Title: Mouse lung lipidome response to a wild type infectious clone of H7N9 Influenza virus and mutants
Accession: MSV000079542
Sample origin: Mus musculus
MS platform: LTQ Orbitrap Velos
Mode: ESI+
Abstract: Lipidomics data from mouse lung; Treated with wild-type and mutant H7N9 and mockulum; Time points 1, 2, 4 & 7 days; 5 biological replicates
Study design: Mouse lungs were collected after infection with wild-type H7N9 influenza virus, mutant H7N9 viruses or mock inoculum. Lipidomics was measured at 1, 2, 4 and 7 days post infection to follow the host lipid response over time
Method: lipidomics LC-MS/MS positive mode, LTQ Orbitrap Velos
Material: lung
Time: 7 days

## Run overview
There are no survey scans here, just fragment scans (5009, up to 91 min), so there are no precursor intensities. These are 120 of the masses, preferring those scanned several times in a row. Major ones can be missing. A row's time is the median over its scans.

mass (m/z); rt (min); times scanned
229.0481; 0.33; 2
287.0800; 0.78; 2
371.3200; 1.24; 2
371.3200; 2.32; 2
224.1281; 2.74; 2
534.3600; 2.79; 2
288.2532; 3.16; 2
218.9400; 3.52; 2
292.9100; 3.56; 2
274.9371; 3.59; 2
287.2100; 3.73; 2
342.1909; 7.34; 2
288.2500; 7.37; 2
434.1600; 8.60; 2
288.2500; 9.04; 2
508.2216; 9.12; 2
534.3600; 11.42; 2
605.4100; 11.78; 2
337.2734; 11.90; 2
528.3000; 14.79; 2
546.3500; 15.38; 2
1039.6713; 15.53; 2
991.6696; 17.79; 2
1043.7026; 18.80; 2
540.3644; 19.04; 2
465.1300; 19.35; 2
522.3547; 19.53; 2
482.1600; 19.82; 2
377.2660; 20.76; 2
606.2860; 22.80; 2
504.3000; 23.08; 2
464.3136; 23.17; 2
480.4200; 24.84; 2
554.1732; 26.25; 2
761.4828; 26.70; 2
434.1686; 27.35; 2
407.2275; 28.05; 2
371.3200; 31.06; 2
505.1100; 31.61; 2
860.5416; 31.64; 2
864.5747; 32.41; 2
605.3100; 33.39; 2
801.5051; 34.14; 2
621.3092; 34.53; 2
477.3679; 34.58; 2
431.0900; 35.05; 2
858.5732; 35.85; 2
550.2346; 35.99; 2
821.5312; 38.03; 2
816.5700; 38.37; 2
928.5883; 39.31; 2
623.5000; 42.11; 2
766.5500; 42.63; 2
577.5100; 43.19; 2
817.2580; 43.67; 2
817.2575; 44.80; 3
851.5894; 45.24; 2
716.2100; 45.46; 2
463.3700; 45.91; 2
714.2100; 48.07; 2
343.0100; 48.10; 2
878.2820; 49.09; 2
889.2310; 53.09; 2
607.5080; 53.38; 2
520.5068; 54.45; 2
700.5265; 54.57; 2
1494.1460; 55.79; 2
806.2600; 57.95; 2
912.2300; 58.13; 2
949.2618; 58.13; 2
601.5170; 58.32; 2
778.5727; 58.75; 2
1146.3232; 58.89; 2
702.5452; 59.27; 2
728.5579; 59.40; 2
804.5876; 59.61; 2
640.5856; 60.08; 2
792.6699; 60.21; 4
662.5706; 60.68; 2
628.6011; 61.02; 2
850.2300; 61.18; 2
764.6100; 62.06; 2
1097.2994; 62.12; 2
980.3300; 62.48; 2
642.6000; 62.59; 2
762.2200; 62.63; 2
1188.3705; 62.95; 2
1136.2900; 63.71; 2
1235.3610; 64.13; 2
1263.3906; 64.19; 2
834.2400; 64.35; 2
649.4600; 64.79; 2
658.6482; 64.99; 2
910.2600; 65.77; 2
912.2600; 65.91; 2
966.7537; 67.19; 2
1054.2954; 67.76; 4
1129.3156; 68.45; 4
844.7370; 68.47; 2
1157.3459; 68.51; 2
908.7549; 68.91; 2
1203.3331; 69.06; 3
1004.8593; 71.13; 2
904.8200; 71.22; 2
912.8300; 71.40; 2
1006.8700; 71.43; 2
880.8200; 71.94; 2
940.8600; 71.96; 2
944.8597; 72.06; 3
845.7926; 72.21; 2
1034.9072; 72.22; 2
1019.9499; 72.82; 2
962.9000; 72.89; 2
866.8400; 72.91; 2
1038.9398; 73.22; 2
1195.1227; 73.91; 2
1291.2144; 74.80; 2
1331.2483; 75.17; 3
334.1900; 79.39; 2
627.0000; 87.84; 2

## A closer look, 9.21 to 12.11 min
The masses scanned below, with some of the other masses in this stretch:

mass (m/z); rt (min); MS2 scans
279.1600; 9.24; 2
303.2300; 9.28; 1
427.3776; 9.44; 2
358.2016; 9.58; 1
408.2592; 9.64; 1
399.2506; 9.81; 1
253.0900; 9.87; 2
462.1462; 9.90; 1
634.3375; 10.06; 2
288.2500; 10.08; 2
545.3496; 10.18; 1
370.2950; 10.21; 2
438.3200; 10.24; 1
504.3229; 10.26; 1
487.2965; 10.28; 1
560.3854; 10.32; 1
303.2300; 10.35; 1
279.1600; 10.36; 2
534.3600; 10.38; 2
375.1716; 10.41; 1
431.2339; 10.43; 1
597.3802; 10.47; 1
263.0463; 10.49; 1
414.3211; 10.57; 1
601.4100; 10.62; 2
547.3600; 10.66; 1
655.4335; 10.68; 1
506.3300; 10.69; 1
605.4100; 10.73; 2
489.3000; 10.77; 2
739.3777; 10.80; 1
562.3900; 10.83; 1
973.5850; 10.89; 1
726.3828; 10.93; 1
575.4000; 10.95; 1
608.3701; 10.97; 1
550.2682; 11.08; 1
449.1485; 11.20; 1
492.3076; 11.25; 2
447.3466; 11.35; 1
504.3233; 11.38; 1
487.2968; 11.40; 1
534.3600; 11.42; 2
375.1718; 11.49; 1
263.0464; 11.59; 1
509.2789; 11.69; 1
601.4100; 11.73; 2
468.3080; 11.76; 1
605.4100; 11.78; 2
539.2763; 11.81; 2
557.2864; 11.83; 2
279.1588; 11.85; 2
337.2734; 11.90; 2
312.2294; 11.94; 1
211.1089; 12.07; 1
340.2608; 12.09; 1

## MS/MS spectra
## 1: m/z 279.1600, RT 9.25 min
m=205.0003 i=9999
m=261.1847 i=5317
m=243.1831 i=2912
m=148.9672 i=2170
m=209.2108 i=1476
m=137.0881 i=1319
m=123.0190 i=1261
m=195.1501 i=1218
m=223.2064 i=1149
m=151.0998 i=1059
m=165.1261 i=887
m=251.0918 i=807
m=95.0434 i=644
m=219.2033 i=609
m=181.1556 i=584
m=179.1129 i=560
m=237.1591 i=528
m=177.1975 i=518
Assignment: The ion is C16H23O4+. This scan alone may not settle the call. Some main peaks are unassigned, so the spectrum may be mixed.

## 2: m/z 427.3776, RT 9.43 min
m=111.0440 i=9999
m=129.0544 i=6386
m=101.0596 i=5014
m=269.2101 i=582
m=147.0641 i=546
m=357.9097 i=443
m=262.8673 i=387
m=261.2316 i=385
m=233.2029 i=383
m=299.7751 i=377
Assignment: Ion C26H51O4+, likely [M+H]+ of C26H50O4; structure open.
Possible structures for C26H50O4 [M+H]+ (probability): bis(8-methylnonyl) hexanedioate, CC(C)CCCCCCCOC(=O)CCCCC(=O)OCCCCCCCC(C)C 0.21 | didecyl hexanedioate, CCCCCCCCCCOC(=O)CCCCC(=O)OCCCCCCCCCC 0.08 | bis(5-methyl-2-propan-2-ylhexyl) hexanedioate, CC(C)CCC(COC(=O)CCCCC(=O)OCC(CCC(C)C)C(C)C)C(C)C 0.03 | none of these 0.68
Annotated peaks: m/z 101.0596 C5H9O2+ | m/z 111.0440 C6H7O2+ | m/z 129.0544 C6H9O3+ | m/z 269.2101 C16H29O3+

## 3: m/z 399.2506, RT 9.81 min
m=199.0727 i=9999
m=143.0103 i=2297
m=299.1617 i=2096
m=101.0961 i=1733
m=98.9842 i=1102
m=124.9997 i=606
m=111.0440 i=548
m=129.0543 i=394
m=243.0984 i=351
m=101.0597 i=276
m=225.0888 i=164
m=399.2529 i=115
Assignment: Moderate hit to Tri(butoxyethyl)phosphate, CCCCOCCOP(=O)(OCCOCCCC)OCCOCCCC; C18H39O7P as [M+H]+. The formula is firmer than the structure.
Annotated peaks: m/z 98.9842 H4O4P+ | m/z 101.0961 C6H13O+ | m/z 124.9997 C2H6O4P+ | m/z 143.0103 C2H8O5P+ | m/z 199.0727 C6H16O5P+ | m/z 225.0888 C8H18O5P+ | m/z 243.0984 C8H20O6P+ | m/z 299.1617 C12H28O6P+ | m/z 399.2529 C18H40O7P+ (precursor)

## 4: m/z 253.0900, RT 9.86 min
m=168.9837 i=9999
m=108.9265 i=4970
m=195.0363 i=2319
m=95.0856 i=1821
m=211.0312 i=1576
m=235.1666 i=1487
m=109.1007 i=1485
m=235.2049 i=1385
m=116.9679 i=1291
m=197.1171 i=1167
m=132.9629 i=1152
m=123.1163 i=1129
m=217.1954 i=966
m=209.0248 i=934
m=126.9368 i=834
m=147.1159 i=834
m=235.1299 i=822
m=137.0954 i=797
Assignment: Low-mass fragments fit 123.1163 C9H15+, 109.1007 C8H13+, 95.0856 C7H11+.

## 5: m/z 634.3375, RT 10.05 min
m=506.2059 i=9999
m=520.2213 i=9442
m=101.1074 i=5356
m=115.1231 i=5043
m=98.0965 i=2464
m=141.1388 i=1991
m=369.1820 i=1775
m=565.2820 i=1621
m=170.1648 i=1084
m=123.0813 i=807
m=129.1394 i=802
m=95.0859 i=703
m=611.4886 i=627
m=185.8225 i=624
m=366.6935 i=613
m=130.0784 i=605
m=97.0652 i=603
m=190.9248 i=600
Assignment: Low-mass fragments fit 170.1648 C9H20N3+, 141.1388 C8H17N2+, 129.1394 C7H17N2+, 115.1231 C6H15N2+, 101.1074 C5H13N2+, 98.0965 C6H12N+, 97.0652 C6H9O+, 95.0859 C7H11+.

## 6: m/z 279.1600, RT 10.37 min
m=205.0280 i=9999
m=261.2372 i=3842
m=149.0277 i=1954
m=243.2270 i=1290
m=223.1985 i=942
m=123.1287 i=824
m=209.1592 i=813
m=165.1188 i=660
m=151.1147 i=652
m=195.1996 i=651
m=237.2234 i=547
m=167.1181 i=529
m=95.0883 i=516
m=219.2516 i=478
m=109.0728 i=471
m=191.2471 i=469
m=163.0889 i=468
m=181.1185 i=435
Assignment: The ion is C16H23O4+. This scan alone may not settle the call. Some main peaks are unassigned, so the spectrum may be mixed.

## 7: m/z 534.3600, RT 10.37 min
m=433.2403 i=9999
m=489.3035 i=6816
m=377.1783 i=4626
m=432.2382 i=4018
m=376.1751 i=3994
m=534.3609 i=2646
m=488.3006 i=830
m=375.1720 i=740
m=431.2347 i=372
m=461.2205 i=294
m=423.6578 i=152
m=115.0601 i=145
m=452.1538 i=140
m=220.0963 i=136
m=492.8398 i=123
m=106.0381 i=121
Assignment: Mass differences fit C2H7N to 489.3035. Formula candidates: C31H52NO4S+, score 0.21.

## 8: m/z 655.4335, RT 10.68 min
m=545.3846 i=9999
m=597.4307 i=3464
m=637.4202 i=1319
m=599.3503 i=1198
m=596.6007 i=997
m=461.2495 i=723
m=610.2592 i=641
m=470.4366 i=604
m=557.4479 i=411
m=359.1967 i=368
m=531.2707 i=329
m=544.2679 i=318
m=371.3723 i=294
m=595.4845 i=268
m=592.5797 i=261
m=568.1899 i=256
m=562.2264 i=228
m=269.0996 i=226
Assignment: Formula candidates: C35H63N2O7S+, score 0.15.

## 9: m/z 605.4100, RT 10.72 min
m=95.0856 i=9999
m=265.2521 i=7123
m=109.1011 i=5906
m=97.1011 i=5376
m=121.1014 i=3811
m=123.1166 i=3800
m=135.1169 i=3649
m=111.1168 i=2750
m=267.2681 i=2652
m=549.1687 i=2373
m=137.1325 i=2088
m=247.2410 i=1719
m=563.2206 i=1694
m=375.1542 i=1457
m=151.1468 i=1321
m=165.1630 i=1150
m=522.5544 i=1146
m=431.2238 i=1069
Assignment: Low-mass fragments fit 165.1630 C12H21+, 137.1325 C10H17+, 135.1169 C10H15+, 123.1166 C9H15+, 121.1014 C9H13+, 111.1168 C8H15+, 109.1011 C8H13+, 97.1011 C7H13+, 95.0856 C7H11+. Formula candidates: C39H58O3P+, score 0.10.

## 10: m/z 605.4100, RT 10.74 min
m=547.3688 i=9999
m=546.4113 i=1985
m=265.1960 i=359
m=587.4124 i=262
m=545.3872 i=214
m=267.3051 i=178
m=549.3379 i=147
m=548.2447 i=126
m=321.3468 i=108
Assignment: Formula candidates: C41H53N2O2+, score 0.09.

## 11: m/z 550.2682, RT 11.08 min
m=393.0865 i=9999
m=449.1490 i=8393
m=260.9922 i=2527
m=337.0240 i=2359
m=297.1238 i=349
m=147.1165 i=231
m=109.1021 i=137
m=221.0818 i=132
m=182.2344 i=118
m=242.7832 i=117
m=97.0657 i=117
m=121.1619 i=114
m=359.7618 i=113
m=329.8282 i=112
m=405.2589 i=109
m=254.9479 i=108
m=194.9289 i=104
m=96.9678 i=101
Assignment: Formula candidates: C25H46NO8P2+, score 0.35.

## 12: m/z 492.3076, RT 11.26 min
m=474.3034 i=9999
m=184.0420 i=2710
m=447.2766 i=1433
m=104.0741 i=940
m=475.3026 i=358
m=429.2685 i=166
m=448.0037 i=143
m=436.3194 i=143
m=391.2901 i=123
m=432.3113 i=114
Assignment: The ion is C24H47NO7P+. This scan alone may not settle the call.

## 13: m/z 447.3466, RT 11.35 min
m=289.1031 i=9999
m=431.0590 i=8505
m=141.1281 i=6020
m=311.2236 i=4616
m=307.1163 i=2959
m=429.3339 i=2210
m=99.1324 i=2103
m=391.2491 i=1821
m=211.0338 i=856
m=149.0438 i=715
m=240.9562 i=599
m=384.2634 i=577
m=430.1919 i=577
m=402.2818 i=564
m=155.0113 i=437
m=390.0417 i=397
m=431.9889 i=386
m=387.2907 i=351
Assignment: Tentative composition C28H47O4+. Some main peaks are unassigned, so the spectrum may be mixed.

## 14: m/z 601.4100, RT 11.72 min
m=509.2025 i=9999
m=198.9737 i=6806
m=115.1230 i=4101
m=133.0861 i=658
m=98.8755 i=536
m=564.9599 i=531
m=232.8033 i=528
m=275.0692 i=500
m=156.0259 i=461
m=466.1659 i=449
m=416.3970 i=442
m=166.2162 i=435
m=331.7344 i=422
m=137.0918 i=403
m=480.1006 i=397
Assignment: Low-mass fragments fit 133.0861 C6H13O3+, 115.1230 C6H15N2+.

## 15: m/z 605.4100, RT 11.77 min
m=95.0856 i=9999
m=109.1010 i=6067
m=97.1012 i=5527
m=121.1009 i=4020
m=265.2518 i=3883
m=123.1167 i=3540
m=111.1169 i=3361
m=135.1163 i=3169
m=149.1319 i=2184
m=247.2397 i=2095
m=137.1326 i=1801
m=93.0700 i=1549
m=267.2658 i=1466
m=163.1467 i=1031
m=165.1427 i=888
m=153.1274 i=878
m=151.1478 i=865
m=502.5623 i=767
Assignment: Low-mass fragments fit 153.1274 C10H17O+, 151.1478 C11H19+, 149.1319 C11H17+, 137.1326 C10H17+, 135.1163 C10H15+, 123.1167 C9H15+, 121.1009 C9H13+, 111.1169 C8H15+, 109.1010 C8H13+, 97.1012 C7H13+, 95.0856 C7H11+, 93.0700 C7H9+.

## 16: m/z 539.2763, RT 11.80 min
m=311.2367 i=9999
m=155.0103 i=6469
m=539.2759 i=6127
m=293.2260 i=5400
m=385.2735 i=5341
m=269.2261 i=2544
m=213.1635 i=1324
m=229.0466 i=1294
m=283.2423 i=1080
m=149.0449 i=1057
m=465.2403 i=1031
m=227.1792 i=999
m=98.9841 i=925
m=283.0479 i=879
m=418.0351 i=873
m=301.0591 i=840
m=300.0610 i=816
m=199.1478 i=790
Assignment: Tentative composition C28H44O8P+. This ion alone may not settle the call.
Annotated peaks: m/z 98.9841 H4O4P+ | m/z 149.0449 C5H9O5+ | m/z 155.0103 C3H8O5P+ | m/z 199.1478 C15H19+ | m/z 213.1635 C16H21+ | m/z 227.1792 C17H23+ | m/z 229.0466 C6H14O7P+ | m/z 269.2261 C20H29+ | m/z 283.2423 C21H31+ | m/z 293.2260 C22H29+ | m/z 311.2367 C22H31O+ | m/z 385.2735 C25H37O3+ | m/z 465.2403 C25H38O6P+ (loss of C3H6O2) | m/z 539.2759 C28H44O8P+ (precursor)

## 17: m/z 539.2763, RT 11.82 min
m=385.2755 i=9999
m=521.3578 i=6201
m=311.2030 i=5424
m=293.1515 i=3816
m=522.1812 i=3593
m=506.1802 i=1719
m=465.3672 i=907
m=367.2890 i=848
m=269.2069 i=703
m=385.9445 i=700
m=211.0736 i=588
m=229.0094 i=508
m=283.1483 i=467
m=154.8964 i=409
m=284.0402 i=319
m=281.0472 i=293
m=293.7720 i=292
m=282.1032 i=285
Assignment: Tentative composition C28H44O8P+. This ion alone may not settle the call.

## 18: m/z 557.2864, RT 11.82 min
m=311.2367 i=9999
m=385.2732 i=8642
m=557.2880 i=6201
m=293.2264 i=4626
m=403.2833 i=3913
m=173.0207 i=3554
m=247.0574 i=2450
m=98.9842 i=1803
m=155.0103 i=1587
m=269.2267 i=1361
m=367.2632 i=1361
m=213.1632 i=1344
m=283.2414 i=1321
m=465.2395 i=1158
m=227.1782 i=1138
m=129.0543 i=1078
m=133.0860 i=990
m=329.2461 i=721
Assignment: Likely the lipid LPG 22:6 (C28H45O9P, [M+H]+).
Annotated peaks: m/z 98.9842 H4O4P+ | m/z 129.0543 C6H9O3+ | m/z 133.0860 C6H13O3+ | m/z 155.0103 C3H8O5P+ | m/z 173.0207 C3H10O6P+ | m/z 213.1632 C16H21+ | m/z 247.0574 C6H16O8P+ | m/z 269.2267 C20H29+ | m/z 283.2414 C21H31+ | m/z 293.2264 C22H29+ | m/z 311.2367 C22H31O+ | m/z 329.2461 C22H33O2+ | m/z 367.2632 C25H35O2+ | m/z 385.2732 C25H37O3+ | m/z 403.2833 C25H39O4+ | m/z 465.2395 C25H38O6P+ (loss of C3H8O3) | m/z 557.2880 C28H46O9P+ (precursor)

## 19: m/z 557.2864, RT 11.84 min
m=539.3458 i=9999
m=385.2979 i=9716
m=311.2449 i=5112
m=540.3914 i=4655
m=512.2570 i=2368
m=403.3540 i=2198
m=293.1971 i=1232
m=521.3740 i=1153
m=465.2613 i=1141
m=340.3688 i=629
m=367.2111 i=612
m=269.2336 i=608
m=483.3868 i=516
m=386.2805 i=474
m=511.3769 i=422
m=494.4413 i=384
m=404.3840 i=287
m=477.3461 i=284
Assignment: Tentative composition C28H46O9P+. This scan alone may not settle the call.

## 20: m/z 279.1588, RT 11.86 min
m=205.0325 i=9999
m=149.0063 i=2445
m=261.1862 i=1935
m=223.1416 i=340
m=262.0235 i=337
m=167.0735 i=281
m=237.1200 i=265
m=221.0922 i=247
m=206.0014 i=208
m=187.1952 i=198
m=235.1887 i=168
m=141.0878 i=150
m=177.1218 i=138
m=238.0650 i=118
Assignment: The ion is C16H23O4+. This scan alone may not settle the call. Some main peaks are unassigned, so the spectrum may be mixed.

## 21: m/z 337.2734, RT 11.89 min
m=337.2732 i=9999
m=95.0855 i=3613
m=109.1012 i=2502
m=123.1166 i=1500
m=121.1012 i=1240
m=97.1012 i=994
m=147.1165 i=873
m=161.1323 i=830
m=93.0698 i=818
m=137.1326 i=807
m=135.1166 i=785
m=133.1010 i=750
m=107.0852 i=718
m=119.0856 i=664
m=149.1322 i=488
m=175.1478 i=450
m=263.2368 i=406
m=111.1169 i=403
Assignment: Likely the lipid MG 18:2 (C21H38O4, [M+H-H2O]+).
Annotated peaks: m/z 93.0698 C7H9+ | m/z 95.0855 C7H11+ | m/z 97.1012 C7H13+ | m/z 107.0852 C8H11+ | m/z 109.1012 C8H13+ | m/z 111.1169 C8H15+ | m/z 119.0856 C9H11+ | m/z 121.1012 C9H13+ | m/z 123.1166 C9H15+ | m/z 133.1010 C10H13+ | m/z 135.1166 C10H15+ | m/z 137.1326 C10H17+ | m/z 147.1165 C11H15+ | m/z 149.1322 C11H17+ | m/z 161.1323 C12H17+ | m/z 175.1478 C13H19+ | m/z 263.2368 C18H31O+ (loss of C3H6O2) | m/z 337.2732 C21H37O3+ (precursor)

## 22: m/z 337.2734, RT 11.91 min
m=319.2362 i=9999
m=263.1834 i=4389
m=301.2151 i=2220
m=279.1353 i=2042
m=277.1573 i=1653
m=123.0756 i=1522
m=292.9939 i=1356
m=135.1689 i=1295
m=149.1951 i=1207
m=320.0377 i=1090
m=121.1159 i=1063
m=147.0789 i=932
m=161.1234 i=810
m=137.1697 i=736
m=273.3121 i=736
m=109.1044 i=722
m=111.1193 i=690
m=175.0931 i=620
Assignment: The ion is C21H37O3+. This scan alone may not settle the call. Some main peaks are unassigned, so the spectrum may be mixed.

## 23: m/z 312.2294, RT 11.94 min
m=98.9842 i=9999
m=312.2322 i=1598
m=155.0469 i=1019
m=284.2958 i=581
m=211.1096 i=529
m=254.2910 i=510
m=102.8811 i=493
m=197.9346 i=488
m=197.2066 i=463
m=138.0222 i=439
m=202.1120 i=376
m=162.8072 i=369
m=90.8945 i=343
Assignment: Tentative composition C14H35NO4P+. Likely class: Organic phosphoric acids and derivatives.
Possible structures for C14H31O4P [M+NH4]+ (probability): dibutyl hexyl phosphate, CCCCCCOP(=O)(OCCCC)OCCCC 0.11 | butyl ethyl octyl phosphate, CCCCCCCCOP(=O)(OCC)OCCCC 0.04 | none of these 0.85
Annotated peaks: m/z 98.9842 H4O4P+ | m/z 155.0469 C4H12O4P+ | m/z 211.1096 C8H20O4P+ | m/z 312.2322 C14H35NO4P+ (precursor)

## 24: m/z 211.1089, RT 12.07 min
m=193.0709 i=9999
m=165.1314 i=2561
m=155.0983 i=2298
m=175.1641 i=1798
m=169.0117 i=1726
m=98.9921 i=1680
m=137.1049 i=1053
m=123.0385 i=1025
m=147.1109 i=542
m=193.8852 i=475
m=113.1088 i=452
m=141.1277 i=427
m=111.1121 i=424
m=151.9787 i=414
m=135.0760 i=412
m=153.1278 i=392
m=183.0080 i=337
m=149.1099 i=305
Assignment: Tentative composition C8H20O4P+. This scan alone may not settle the call. Some main peaks are unassigned, so the spectrum may be mixed.

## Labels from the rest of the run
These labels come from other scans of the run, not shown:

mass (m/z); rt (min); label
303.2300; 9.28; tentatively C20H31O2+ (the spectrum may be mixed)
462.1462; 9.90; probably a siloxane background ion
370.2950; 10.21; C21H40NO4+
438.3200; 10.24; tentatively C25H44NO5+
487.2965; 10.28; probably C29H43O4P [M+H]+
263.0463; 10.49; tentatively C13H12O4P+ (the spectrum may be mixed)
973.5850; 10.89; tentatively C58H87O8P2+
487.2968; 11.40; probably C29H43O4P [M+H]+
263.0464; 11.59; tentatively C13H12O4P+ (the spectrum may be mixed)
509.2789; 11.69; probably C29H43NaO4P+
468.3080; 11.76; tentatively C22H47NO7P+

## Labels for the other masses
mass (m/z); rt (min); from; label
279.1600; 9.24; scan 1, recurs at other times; probably C16H23O4+ (the spectrum may be mixed) (perhaps background, or a peak's tail)
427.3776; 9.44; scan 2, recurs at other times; probably C26H50O4 [M+H]+ (perhaps background, or a peak's tail)
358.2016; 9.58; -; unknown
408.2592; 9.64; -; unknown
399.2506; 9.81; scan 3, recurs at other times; tentatively Tri(butoxyethyl)phosphate or an isomer, C18H39O7P [M+H]+, usually a lab contaminant (perhaps background, or a peak's tail)
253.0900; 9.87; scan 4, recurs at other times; unknown (perhaps background, or a peak's tail)
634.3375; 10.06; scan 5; unknown
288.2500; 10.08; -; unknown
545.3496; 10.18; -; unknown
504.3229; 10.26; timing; probably [M+NH4]+ of the molecule that gives 487.2965 (C29H43O4P)
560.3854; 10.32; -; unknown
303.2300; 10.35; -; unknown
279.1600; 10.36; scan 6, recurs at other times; probably C16H23O4+ (the spectrum may be mixed) (perhaps background, or a peak's tail)
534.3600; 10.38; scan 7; unknown
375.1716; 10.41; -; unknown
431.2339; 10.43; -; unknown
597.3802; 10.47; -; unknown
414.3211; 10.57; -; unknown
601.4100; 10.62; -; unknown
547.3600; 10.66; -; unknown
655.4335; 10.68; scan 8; unknown
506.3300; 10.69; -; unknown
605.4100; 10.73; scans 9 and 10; unknown
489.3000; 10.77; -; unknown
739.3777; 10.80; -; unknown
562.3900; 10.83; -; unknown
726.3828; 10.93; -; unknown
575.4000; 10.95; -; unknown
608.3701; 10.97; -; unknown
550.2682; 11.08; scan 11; unknown
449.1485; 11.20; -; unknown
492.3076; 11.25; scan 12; probably C24H47NO7P+
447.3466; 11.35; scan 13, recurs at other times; tentatively C28H47O4+ (the spectrum may be mixed) (perhaps background, or a peak's tail)
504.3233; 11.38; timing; probably [M+NH4]+ of the molecule that gives 487.2968 (C29H43O4P)
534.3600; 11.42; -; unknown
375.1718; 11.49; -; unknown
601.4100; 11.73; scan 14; unknown
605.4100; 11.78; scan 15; unknown
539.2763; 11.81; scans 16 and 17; tentatively C28H44O8P+
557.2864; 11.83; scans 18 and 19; likely LPG 22:6, C28H45O9P [M+H]+
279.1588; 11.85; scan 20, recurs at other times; probably C16H23O4+ (the spectrum may be mixed) (perhaps background, or a peak's tail)
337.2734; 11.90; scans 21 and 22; likely MG 18:2, C21H38O4 [M+H-H2O]+
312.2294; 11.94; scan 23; tentatively C14H35NO4P+
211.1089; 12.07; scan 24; tentatively C8H20O4P+ (the spectrum may be mixed)
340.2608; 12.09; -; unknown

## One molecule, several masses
- At 10.28 min, 2 masses probably come from one molecule, C29H43O4P: 487.2965 [M+H]+ and 504.3229 [M+NH4]+.
- At 11.40 min, 2 masses probably come from one molecule, C29H43O4P: 487.2968 [M+H]+ and 504.3233 [M+NH4]+.